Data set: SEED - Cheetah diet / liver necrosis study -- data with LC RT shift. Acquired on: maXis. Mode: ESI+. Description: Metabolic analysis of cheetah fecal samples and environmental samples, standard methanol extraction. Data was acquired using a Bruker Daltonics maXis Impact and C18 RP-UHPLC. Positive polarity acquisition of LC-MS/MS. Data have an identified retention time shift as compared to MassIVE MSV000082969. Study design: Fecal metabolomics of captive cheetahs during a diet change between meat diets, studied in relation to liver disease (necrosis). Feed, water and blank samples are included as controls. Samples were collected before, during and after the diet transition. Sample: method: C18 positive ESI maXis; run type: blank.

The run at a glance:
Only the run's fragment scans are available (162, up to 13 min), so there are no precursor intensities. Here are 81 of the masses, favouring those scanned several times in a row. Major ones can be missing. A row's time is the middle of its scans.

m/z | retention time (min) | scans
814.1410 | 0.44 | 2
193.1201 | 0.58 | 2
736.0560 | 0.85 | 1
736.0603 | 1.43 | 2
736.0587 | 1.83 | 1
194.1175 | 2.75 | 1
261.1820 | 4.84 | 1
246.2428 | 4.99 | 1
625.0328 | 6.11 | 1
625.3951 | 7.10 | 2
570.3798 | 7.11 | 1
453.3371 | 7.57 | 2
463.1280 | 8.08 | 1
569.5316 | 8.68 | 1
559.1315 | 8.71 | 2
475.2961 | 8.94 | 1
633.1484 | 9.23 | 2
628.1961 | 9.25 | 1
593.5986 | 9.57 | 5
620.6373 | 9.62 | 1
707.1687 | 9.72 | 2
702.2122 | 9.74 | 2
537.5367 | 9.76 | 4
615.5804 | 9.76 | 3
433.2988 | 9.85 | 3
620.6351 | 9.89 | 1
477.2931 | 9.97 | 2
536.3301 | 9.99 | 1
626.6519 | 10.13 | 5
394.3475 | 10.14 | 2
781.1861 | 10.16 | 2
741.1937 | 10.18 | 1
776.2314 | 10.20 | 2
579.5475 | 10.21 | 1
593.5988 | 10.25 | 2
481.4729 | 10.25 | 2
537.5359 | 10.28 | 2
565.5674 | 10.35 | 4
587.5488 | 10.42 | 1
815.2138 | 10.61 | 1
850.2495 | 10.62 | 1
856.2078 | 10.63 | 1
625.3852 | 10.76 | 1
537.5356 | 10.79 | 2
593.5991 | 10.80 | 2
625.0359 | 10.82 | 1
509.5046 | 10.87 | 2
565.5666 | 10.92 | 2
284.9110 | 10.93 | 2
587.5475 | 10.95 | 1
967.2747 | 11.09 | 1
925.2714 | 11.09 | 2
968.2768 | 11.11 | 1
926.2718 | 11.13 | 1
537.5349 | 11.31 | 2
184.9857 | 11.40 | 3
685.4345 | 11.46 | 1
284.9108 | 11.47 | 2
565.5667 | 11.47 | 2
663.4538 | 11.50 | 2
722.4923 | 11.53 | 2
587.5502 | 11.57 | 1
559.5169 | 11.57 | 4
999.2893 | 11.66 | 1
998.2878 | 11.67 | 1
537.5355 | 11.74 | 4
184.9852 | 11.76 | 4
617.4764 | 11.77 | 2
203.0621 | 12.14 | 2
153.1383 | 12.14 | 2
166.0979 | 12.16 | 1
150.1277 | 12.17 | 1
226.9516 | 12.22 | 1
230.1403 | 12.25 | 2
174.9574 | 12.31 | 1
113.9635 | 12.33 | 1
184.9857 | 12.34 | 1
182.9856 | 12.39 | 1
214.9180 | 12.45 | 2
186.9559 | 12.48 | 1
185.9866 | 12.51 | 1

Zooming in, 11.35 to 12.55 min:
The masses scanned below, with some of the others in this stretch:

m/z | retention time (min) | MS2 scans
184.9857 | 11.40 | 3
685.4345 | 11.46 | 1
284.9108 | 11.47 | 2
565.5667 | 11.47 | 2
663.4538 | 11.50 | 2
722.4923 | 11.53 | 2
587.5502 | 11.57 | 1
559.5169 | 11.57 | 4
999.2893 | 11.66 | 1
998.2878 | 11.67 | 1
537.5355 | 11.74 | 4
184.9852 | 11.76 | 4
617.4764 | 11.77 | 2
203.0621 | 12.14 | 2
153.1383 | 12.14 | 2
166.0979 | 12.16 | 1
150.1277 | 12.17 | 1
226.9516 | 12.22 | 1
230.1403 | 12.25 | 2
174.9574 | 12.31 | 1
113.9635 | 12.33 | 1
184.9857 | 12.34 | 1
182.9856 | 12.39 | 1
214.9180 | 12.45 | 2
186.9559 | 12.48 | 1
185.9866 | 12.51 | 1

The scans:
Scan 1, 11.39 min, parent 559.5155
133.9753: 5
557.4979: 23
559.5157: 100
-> Tentative composition C34H68N2NaO2+. This ion alone may not settle the call.

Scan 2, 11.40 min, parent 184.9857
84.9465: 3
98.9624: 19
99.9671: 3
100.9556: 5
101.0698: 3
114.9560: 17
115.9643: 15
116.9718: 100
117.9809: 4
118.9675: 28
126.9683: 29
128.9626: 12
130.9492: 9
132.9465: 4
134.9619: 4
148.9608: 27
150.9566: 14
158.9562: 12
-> Reads as inorganic or metal-containing ion.

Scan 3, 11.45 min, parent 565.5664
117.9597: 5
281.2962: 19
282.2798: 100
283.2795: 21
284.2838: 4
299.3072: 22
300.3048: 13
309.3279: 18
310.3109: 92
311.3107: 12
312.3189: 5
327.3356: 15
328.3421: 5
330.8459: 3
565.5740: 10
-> [M+H]+ of C36H72N2O2; probably N-[2-(hexadecanoylamino)ethyl]octadecanamide, CCCCCCCCCCCCCCCCCC(=O)NCCNC(=O)CCCCCCCCCCCCCCC or a near isomer. Class: Fatty Acyls.
Fragment ions:
327.3356: C20H43N2O+
310.3109: C20H40NO+
309.3279: C20H41N2+
299.3072: C18H39N2O+
282.2798: C18H36NO+
281.2962: C18H37N2+

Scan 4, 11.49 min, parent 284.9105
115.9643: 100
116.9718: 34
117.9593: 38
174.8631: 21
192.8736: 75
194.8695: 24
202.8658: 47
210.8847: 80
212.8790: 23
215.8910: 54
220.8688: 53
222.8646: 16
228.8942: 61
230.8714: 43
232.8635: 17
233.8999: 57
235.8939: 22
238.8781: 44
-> Reads as inorganic or metal-containing ion.

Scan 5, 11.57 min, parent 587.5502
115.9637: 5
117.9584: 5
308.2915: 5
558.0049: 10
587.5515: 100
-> Reads as inorganic or metal-containing ion. This scan alone may not settle the call.

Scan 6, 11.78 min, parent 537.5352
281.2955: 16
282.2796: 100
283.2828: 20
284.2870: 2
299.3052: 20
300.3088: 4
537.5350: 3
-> Tentatively N-[2-(hexadecanoylamino)ethyl]hexadecanamide, CCCCCCCCCCCCCCCC(=O)NCCNC(=O)CCCCCCCCCCCCCCC or a related isomer (C34H68N2O2, [M+H]+). Class: Fatty Acyls.
Fragment ions:
537.5350: C34H69N2O2+ precursor
299.3052: C18H39N2O+
282.2796: C18H36NO+
281.2955: C18H37N2+

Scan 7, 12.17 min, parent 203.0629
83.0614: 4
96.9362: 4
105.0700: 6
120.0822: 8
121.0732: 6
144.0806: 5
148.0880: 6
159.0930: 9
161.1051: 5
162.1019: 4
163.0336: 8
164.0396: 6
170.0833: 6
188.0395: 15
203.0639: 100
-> Ion formula C11H11N2S+; adduct and structure open. This scan alone may not settle the call.

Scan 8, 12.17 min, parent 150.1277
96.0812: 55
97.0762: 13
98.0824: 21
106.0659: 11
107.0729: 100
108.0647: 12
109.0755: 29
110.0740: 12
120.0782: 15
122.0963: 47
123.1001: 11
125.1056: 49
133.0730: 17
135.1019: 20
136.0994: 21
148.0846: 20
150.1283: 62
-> Ion formula C10H16N+; adduct and structure open.

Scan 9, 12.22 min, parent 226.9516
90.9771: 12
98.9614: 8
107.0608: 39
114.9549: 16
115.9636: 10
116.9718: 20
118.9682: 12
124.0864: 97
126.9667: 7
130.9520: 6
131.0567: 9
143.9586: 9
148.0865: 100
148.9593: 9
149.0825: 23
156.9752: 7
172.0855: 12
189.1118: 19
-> Reads as salt cluster ion. This scan alone may not settle the call.

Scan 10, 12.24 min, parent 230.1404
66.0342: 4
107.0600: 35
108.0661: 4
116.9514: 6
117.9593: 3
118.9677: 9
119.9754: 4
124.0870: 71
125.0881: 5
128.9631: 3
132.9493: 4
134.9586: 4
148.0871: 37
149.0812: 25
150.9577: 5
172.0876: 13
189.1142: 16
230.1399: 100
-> Tentative composition C12H16N5+. This scan alone may not settle the call.
Fragment ions:
230.1399: C12H16N5+ precursor
189.1142: C10H13N4+ (loss of C2H3N)
172.0876: C10H10N3+ (loss of C2H6N2)
148.0871: C8H10N3+ (loss of C4H6N2)
124.0870: C6H10N3+ (loss of C6H6N2)
107.0600: C6H7N2+ (loss of C6H9N3)
66.0342: C4H4N+ (loss of C8H12N4)

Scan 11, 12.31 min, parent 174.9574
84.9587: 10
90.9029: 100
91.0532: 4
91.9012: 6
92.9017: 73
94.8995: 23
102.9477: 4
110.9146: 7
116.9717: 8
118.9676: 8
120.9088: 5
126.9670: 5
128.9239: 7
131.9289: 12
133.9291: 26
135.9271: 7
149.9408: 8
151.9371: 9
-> Reads as inorganic or metal-containing ion.

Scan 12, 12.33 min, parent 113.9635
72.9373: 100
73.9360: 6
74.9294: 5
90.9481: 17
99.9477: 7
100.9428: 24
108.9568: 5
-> Reads as iron adduct ion (FeC2H4NO+).

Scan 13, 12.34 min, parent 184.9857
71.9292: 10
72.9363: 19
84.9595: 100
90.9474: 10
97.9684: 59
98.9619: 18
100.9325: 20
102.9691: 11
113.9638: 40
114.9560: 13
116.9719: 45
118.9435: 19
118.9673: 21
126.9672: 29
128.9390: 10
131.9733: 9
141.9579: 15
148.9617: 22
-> Reads as inorganic or metal-containing ion.

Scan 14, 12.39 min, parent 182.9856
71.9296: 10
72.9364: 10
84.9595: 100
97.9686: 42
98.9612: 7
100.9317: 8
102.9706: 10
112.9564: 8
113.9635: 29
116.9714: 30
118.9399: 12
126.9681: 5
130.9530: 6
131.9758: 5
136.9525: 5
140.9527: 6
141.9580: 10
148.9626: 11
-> Reads as inorganic or metal-containing ion.

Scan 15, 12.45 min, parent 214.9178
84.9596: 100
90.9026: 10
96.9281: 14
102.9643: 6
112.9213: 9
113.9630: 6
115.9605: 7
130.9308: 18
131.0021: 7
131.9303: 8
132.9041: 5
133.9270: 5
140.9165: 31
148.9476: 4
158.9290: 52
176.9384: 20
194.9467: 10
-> Reads as inorganic or metal-containing ion.

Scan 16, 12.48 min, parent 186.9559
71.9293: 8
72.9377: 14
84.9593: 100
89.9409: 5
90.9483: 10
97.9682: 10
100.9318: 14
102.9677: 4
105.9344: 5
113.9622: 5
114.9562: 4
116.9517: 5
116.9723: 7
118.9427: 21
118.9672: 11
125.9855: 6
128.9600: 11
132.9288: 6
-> Reads as inorganic or metal-containing ion.

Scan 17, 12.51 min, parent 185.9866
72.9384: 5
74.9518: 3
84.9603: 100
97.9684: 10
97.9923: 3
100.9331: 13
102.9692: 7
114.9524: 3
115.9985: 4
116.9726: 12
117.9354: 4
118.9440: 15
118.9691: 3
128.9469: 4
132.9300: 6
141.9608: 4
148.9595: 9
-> Reads as inorganic or metal-containing ion.

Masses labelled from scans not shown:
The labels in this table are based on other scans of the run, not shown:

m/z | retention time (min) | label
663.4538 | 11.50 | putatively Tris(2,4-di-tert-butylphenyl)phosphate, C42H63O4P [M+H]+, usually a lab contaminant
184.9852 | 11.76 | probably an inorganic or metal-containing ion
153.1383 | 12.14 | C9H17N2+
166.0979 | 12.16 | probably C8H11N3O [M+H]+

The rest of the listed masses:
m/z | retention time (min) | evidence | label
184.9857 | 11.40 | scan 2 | probably an inorganic or metal-containing ion
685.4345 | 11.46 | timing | probably [M+Na]+ of the molecule that gives 663.4538 (putatively Tris(2,4-di-tert-butylphenyl)phosphate), usually a lab contaminant
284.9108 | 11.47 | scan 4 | probably an inorganic or metal-containing ion
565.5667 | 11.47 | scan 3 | likely N-[2-(hexadecanoylamino)ethyl]octadecanamide or an isomer, C36H72N2O2 [M+H]+, usually a lab contaminant
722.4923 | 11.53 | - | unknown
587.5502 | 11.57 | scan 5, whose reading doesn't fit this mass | unknown
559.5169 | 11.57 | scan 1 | tentatively C34H68N2NaO2+
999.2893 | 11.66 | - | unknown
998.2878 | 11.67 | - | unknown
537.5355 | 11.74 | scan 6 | tentatively N-[2-(hexadecanoylamino)ethyl]hexadecanamide or an isomer, C34H68N2O2 [M+H]+, usually a lab contaminant
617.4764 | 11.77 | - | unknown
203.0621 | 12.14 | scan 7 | probably C11H11N2S+
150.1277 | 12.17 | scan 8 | probably C10H16N+
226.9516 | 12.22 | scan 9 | probably a salt cluster ion
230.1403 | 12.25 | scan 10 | tentatively C12H16N5+
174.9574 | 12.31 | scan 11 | probably an inorganic or metal-containing ion
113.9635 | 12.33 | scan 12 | probably an iron adduct ion
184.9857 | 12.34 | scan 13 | probably an inorganic or metal-containing ion
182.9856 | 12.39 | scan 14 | probably an inorganic or metal-containing ion
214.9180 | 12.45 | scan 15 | probably an inorganic or metal-containing ion
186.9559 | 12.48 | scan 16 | probably an inorganic or metal-containing ion
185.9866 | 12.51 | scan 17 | probably an inorganic or metal-containing ion

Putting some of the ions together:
- At 11.50 min, 2 masses probably come from one molecule, putatively Tris(2,4-di-tert-butylphenyl)phosphate (C42H63O4P), usually a lab contaminant: 663.4538 [M+H]+ and 685.4345 [M+Na]+.